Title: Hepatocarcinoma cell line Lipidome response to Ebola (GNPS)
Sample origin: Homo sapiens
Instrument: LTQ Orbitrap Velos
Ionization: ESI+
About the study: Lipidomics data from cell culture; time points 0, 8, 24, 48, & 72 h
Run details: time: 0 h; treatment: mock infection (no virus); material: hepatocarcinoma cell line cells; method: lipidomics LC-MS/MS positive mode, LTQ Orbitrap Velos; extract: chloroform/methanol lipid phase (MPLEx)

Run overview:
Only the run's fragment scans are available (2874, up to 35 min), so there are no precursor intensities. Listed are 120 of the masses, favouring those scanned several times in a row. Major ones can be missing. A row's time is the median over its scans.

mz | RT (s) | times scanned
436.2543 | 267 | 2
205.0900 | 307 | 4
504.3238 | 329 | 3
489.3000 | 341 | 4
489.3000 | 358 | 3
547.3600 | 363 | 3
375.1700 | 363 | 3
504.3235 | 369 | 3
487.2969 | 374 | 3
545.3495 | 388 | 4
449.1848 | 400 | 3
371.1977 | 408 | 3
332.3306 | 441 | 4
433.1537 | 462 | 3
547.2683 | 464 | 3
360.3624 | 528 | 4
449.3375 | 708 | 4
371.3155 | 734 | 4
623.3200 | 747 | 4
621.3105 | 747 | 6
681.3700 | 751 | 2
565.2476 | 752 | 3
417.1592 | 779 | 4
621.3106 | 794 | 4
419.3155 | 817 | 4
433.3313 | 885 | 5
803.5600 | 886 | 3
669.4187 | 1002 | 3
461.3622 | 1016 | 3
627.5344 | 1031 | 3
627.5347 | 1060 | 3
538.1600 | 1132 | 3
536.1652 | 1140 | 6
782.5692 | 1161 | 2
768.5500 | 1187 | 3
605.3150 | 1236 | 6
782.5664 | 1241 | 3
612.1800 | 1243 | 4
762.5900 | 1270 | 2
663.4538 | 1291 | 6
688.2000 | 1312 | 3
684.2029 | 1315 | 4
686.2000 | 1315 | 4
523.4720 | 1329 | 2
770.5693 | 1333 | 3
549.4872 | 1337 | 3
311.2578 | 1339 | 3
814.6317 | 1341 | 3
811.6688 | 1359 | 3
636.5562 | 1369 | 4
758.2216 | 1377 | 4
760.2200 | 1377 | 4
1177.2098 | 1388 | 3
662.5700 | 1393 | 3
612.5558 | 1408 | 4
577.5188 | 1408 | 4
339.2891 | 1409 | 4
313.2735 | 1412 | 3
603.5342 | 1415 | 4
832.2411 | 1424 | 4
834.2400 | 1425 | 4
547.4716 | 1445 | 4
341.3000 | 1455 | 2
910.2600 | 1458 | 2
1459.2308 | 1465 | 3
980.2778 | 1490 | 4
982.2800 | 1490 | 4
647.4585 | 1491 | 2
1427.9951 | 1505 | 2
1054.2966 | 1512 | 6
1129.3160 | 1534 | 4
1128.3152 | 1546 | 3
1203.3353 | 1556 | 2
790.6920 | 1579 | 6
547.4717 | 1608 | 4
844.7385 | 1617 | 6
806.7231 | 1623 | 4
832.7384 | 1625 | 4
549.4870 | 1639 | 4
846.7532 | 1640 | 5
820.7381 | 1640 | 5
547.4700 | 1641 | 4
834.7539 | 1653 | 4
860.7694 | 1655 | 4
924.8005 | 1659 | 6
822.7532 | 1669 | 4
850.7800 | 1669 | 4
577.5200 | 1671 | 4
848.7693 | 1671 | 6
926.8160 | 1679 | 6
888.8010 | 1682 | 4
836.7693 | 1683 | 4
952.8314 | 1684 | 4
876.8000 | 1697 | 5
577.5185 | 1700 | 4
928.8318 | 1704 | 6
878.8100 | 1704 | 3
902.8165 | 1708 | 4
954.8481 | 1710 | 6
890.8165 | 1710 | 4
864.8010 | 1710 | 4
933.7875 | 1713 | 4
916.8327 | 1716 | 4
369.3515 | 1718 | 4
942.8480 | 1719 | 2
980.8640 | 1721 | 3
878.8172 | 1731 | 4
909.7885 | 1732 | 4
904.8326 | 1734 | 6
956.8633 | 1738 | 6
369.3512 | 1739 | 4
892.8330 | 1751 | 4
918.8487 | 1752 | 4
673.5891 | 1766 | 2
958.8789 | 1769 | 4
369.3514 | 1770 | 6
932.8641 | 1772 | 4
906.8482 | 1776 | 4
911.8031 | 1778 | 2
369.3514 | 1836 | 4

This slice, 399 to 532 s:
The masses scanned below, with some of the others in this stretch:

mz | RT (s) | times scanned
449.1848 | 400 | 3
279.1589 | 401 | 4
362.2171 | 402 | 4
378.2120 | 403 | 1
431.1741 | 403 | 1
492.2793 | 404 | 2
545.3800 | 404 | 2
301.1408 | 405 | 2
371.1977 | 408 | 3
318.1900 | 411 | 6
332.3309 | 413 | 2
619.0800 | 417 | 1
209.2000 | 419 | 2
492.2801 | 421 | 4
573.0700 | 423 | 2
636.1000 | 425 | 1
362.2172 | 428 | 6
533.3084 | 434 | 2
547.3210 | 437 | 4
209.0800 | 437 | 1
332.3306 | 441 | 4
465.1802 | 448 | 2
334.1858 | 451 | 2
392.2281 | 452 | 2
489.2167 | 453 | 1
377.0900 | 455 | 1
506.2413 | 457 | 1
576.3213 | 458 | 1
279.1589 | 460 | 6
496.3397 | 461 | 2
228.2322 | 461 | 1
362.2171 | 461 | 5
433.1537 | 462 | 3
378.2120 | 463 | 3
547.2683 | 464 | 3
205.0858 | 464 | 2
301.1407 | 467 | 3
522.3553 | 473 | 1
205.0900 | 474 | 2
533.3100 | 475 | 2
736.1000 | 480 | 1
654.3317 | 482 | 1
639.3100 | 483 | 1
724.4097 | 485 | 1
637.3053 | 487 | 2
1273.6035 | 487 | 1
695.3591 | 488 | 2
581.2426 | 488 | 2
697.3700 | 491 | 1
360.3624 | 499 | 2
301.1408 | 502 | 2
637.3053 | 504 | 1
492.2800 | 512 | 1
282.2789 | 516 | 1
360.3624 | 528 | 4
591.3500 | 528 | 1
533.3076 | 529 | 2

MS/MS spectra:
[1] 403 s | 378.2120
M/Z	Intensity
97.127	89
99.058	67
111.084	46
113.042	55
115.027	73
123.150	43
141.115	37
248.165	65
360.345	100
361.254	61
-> Ion formula probably C17H32NO8+. This scan alone may not settle the call. Some main peaks are unassigned, so the spectrum may be mixed.

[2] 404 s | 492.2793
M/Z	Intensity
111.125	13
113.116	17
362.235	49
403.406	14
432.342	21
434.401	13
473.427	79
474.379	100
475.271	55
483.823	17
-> Ion formula C23H42NO10+; adduct and structure open. This scan alone may not settle the call. Some main peaks are unassigned, so the spectrum may be mixed.

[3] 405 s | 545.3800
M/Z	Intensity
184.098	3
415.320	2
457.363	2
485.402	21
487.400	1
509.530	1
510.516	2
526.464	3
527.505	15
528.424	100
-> Ion formula probably C28H53N2O8+. This scan alone may not settle the call. Some main peaks are unassigned, so the spectrum may be mixed.

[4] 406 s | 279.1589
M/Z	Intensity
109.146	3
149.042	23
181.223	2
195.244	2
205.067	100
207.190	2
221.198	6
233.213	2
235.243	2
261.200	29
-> Ion formula C16H23O4+; adduct and structure open. This scan alone may not settle the call. Some main peaks are unassigned, so the spectrum may be mixed.

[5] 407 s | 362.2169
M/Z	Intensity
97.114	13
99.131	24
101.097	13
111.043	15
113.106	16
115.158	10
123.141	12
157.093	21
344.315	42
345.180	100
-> Ion formula C17H32NO7+; adduct and structure open. This scan alone may not settle the call.

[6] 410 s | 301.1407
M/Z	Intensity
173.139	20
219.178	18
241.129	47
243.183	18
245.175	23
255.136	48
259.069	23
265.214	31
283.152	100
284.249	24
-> Ion formula probably C16H22NaO4+. Some main peaks are unassigned, so the spectrum may be mixed.

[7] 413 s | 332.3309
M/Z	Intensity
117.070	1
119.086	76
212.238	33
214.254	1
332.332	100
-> Likely dodecyl-[(4-ethylphenyl)methyl]-dimethylazanium, CCCCCCCCCCCC[N+](C)(C)Cc1ccc(CC)cc1 or a close isomer (C23H42N, [M]+). (p = 0.72).
Peak assignments: 332.332: C23H42N+ (precursor); 212.238: C14H30N+; 119.086: C9H11+

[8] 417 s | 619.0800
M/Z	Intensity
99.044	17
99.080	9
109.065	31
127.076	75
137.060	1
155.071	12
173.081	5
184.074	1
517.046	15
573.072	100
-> By mass alone: 155.071 C8H11O3+, 127.076 C7H11O2+, 109.065 C7H9O+, 99.080 C6H11O+, 99.044 C5H7O2+. Formula: undetermined. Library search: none.

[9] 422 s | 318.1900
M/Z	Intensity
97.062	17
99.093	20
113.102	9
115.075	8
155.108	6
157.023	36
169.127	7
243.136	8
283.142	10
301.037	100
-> Ion formula C15H28NO6+; adduct and structure open. This scan alone may not settle the call. Some main peaks are unassigned, so the spectrum may be mixed.

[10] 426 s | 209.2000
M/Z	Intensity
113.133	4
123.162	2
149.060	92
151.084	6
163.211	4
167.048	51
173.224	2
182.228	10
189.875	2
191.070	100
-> Likely siloxane background ion. This scan alone may not settle the call. (p = 0.85)

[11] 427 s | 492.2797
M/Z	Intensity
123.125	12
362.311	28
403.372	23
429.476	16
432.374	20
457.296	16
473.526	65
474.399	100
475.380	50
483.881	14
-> Ion formula C23H42NO10+; adduct and structure open. This scan alone may not settle the call. Some main peaks are unassigned, so the spectrum may be mixed.

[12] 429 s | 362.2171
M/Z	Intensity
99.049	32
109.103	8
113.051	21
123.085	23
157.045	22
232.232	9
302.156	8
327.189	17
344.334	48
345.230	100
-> Ion formula C17H32NO7+; adduct and structure open. This scan alone may not settle the call. Some main peaks are unassigned, so the spectrum may be mixed.

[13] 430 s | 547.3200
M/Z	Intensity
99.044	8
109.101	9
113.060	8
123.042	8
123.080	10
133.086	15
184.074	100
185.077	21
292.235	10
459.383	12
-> By mass alone: 133.086 C6H13O3+, 123.080 C8H11O+, 113.060 C6H9O2+, 109.101 C8H13+, 99.044 C5H7O2+. Formula: undetermined. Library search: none.

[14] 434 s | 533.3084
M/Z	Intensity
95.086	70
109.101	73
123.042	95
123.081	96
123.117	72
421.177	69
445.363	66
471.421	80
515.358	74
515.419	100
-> Ion formula probably C28H46NaO8+. (p = 0.78).
Peak assignments: 123.117: C9H15+; 123.081: C8H11O+; 123.042: C5H8NaO2+; 109.101: C8H13+; 95.086: C7H11+

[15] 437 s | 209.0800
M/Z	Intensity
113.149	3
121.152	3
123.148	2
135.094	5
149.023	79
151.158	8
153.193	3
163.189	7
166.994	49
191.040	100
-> Ion formula probably C11H13O4+. This scan alone may not settle the call. Some main peaks are unassigned, so the spectrum may be mixed.

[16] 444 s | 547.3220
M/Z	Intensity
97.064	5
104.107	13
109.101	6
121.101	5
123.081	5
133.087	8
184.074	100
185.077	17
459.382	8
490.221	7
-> By mass alone: 133.087 C6H13O3+, 109.101 C8H13+, 104.107 C5H14NO+. Formula: undetermined. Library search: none.

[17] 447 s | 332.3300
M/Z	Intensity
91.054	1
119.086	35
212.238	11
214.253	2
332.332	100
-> Likely dodecyl-[(4-ethylphenyl)methyl]-dimethylazanium, CCCCCCCCCCCC[N+](C)(C)Cc1ccc(CC)cc1 or a close isomer (C23H42N, [M]+). (p = 0.72).
Peak assignments: 332.332: C23H42N+ (precursor); 214.253: C14H32N+; 212.238: C14H30N+; 119.086: C9H11+

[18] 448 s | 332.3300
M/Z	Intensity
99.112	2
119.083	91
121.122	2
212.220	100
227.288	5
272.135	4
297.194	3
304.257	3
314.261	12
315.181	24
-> Ion formula C23H42N+; adduct and structure open. This scan alone may not settle the call. Some main peaks are unassigned, so the spectrum may be mixed.

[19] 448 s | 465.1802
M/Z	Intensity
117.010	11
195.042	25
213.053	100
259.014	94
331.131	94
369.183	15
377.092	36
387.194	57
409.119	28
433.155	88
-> Ion formula probably C20H35O8P2+. (p = 0.61).
Peak assignments: 433.155: C19H31O7P2+; 409.119: C16H27O8P2+; 377.092: C15H23O7P2+; 369.183: C19H30O5P+; 259.014: C6H13O7P2+; 195.042: C6H12O5P+

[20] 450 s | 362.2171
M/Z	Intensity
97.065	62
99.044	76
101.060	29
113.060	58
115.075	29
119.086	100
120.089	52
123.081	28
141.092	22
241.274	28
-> Ion formula probably C17H32NO7+. (p = 0.59).
Peak assignments: 141.092: C8H13O2+; 123.081: C8H11O+; 119.086: C9H11+; 115.075: C6H11O2+; 113.060: C6H9O2+; 101.060: C5H9O2+; 99.044: C5H7O2+; 97.065: C6H9O+

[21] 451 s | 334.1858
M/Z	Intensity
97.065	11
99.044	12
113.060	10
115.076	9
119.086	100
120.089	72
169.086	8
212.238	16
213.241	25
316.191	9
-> By mass alone: 119.086 C9H11+, 115.076 C6H11O2+, 113.060 C6H9O2+, 99.044 C5H7O2+, 97.065 C6H9O+. Formula: undetermined. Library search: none.

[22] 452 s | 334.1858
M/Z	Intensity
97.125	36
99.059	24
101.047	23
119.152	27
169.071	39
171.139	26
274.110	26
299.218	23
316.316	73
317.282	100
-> Formula: undetermined. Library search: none.

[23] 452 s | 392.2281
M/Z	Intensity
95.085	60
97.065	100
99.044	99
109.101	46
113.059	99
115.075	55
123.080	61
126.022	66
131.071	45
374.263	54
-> Ion formula probably C18H34NO8+. This spectrum alone may not be enough to confirm it. (p = 0.54).
Candidates for C18H30O8 [M+NH4]+, with the chance of each: C=C(C)C(=O)OCCOCCOCCOCCOCCOC(=O)C(=C)C (0.22); not listed (0.78)
Peak assignments: 131.071: C6H11O3+; 123.080: C8H11O+; 115.075: C6H11O2+; 113.059: C6H9O2+; 109.101: C8H13+; 99.044: C5H7O2+; 97.065: C6H9O+; 95.085: C7H11+

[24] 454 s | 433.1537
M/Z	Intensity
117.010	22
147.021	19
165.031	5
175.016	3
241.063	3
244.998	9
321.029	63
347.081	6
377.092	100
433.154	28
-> Ion formula probably C19H31O7P2+. (p = 0.54).
Candidates for C19H30O7P2 [M+H]+, with the chance of each: CC(C)(C)c1ccc(OP2(=O)OCC3(COP(=O)(O)C3)CO2)c(C(C)(C)C)c1 (in silico) (0.16); not listed (0.84)
Peak assignments: 433.154: C19H31O7P2+ (precursor); 377.092: C15H23O7P2+; 347.081: C14H21O6P2+; 321.029: C11H15O7P2+; 244.998: C5H11O7P2+; 165.031: C5H10O4P+; 147.021: C5H8O3P+

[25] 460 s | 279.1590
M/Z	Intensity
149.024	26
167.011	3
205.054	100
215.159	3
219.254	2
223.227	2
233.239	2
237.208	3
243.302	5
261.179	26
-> Ion formula probably C16H23O4+. Some main peaks are unassigned, so the spectrum may be mixed.

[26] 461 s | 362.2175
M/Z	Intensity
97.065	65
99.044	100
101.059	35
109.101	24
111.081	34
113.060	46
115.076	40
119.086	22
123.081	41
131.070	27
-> Likely formula C17H28O7 ([M+NH4]+, ion C17H32NO7+). (p = 0.79).
Peak assignments: 131.070: C6H11O3+; 123.081: C8H11O+; 119.086: C9H11+; 115.076: C6H11O2+; 113.060: C6H9O2+; 111.081: C7H11O+; 109.101: C8H13+; 101.059: C5H9O2+; 99.044: C5H7O2+; 97.065: C6H9O+

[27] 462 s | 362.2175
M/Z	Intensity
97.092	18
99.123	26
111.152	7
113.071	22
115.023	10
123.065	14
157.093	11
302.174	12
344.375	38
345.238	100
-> Ion formula C17H32NO7+; adduct and structure open. This scan alone may not settle the call. Some main peaks are unassigned, so the spectrum may be mixed.

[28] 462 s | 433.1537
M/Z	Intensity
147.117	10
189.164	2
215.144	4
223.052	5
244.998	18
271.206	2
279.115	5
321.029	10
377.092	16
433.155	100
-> Precursor loses C4H8 to 377.092. By mass alone: 147.117 C11H15+. Ranked ion formulas (unconfirmed): C19H31O7P2+, score 0.29. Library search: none.

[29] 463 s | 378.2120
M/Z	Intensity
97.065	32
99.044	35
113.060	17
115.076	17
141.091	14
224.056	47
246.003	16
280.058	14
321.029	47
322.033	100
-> Ion formula probably C17H32NO8+. This spectrum alone may not be enough to confirm it.

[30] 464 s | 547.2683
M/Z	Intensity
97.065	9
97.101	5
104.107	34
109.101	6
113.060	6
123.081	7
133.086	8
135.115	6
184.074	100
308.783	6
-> By mass alone: 133.086 C6H13O3+, 123.081 C8H11O+, 109.101 C8H13+, 104.107 C5H14NO+, 97.101 C7H13+, 97.065 C6H9O+. Possible markers: 104.107 (choline). Formula: undetermined. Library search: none.

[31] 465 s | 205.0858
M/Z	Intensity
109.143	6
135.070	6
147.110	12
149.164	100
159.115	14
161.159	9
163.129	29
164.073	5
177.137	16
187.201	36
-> Ion formula probably C12H13O3+. This scan alone may not settle the call. Some main peaks are unassigned, so the spectrum may be mixed.

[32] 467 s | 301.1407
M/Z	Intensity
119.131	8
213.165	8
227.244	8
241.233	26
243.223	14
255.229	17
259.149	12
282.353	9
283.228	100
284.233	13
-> Ion formula C16H22NaO4+; adduct and structure open. Another ion of the same compound would help confirm this. Some main peaks are unassigned, so the spectrum may be mixed.

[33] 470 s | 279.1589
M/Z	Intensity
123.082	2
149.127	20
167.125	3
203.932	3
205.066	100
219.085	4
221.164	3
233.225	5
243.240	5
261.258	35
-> Ion formula C16H23O4+; adduct and structure open. This scan alone may not settle the call. Some main peaks are unassigned, so the spectrum may be mixed.

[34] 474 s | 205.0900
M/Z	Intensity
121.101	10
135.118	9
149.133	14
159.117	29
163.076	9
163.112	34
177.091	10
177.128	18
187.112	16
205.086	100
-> By mass alone: 159.117 C12H15+. Formula: undetermined. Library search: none.

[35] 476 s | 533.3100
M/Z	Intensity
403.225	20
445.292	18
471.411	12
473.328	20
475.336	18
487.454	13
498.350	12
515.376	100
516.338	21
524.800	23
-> Ion formula probably C30H45O8+. This scan alone may not settle the call. Some main peaks are unassigned, so the spectrum may be mixed.

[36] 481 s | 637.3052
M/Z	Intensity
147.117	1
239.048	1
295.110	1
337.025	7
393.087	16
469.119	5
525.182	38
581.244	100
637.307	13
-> Ion formula probably C33H51O8P2+. Another ion of the same compound would help confirm this. (p = 0.70).
Peak assignments: 637.307: C33H51O8P2+ (precursor); 581.244: C29H43O8P2+; 525.182: C25H35O8P2+; 469.119: C21H27O8P2+; 393.087: C15H23O8P2+; 337.025: C11H15O8P2+

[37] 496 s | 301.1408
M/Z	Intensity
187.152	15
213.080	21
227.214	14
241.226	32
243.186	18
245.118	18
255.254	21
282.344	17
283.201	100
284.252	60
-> Ion formula probably C16H22NaO4+. Some main peaks are unassigned, so the spectrum may be mixed.

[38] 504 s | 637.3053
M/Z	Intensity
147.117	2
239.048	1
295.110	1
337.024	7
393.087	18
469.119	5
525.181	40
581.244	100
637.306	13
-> Precursor loses C4H8 to 581.244. Ranked ion formulas (unconfirmed): C28H46N4NaO11+, score 0.35. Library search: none.

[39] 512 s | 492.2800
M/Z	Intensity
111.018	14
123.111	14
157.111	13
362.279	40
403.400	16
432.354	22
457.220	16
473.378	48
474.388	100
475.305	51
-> Ion formula C23H42NO10+; adduct and structure open. This scan alone may not settle the call. Some main peaks are unassigned, so the spectrum may be mixed.

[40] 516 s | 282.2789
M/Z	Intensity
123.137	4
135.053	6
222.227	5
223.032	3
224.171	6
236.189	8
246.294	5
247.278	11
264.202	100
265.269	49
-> Ion formula probably C18H36NO+. Some main peaks are unassigned, so the spectrum may be mixed.

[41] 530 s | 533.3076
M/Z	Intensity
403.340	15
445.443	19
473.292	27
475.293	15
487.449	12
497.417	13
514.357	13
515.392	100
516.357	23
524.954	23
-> Ion formula probably C28H46NaO8+. Some main peaks are unassigned, so the spectrum may be mixed.

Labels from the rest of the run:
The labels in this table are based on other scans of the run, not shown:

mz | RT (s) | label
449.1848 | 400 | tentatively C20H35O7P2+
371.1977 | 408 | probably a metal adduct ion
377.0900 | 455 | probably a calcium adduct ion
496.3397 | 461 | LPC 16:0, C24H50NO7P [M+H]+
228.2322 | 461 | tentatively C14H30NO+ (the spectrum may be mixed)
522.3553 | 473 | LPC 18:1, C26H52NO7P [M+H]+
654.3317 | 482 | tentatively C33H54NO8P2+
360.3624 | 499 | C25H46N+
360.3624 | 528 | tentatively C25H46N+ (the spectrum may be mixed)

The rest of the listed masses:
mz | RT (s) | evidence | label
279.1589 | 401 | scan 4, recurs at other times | probably C16H23O4+ (the spectrum may be mixed) (perhaps background, or a peak's tail)
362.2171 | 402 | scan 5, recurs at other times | probably C17H32NO7+ (perhaps background, or a peak's tail)
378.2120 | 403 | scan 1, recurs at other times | tentatively C17H32NO8+ (the spectrum may be mixed) (perhaps background, or a peak's tail)
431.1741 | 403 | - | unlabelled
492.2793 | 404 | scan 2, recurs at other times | probably C23H42NO10+ (the spectrum may be mixed) (perhaps background, or a peak's tail)
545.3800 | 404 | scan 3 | tentatively C28H53N2O8+ (the spectrum may be mixed)
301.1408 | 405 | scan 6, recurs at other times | tentatively C16H22NaO4+ (the spectrum may be mixed) (perhaps background, or a peak's tail)
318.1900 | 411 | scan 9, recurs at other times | probably C15H28NO6+ (the spectrum may be mixed) (perhaps background, or a peak's tail)
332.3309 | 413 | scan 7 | likely dodecyl-[(4-ethylphenyl)methyl]-dimethylazanium or an isomer, C23H42N [M]+, usually a lab contaminant
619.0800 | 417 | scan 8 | unlabelled
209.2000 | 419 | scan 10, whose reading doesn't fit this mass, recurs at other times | unlabelled (perhaps background, or a peak's tail)
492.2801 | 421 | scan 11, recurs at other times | probably C23H42NO10+ (the spectrum may be mixed) (perhaps background, or a peak's tail)
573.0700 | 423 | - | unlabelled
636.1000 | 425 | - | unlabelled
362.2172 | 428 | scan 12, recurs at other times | probably C17H32NO7+ (the spectrum may be mixed) (perhaps background, or a peak's tail)
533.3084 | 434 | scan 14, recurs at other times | tentatively C28H46NaO8+ (perhaps background, or a peak's tail)
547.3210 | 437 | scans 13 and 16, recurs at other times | unlabelled (perhaps background, or a peak's tail)
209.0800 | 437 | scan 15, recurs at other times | tentatively C11H13O4+ (the spectrum may be mixed) (perhaps background, or a peak's tail)
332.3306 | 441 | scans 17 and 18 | likely dodecyl-[(4-ethylphenyl)methyl]-dimethylazanium or an isomer, C23H42N [M]+, usually a lab contaminant
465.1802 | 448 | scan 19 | tentatively C20H35O8P2+
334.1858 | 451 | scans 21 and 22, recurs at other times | unlabelled (perhaps background, or a peak's tail)
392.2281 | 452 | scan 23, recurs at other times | tentatively C18H34NO8+ (perhaps background, or a peak's tail)
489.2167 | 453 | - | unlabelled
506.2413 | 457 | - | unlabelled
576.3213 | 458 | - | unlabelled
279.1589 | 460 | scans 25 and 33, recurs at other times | tentatively C16H23O4+ (the spectrum may be mixed) (perhaps background, or a peak's tail)
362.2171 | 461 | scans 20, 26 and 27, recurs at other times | probably C17H28O7 [M+NH4]+ (perhaps background, or a peak's tail)
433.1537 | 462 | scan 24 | tentatively C19H31O7P2+
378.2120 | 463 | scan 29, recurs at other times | tentatively C17H32NO8+ (perhaps background, or a peak's tail)
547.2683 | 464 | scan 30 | unlabelled
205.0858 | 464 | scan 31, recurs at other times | tentatively C12H13O3+ (the spectrum may be mixed) (perhaps background, or a peak's tail)
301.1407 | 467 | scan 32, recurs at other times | probably C16H22NaO4+ (the spectrum may be mixed) (perhaps background, or a peak's tail)
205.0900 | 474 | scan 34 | unlabelled
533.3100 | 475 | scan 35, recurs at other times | tentatively C30H45O8+ (the spectrum may be mixed) (perhaps background, or a peak's tail)
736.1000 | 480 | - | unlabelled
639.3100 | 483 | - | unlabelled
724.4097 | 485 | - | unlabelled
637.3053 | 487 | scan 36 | tentatively C33H51O8P2+
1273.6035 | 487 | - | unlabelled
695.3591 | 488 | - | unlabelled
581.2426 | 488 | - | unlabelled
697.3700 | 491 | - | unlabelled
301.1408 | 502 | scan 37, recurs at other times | tentatively C16H22NaO4+ (the spectrum may be mixed) (perhaps background, or a peak's tail)
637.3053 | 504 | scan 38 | unlabelled
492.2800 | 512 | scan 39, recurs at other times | probably C23H42NO10+ (the spectrum may be mixed) (perhaps background, or a peak's tail)
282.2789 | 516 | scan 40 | tentatively C18H36NO+ (the spectrum may be mixed)
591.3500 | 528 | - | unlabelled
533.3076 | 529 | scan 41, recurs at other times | tentatively C28H46NaO8+ (the spectrum may be mixed) (perhaps background, or a peak's tail)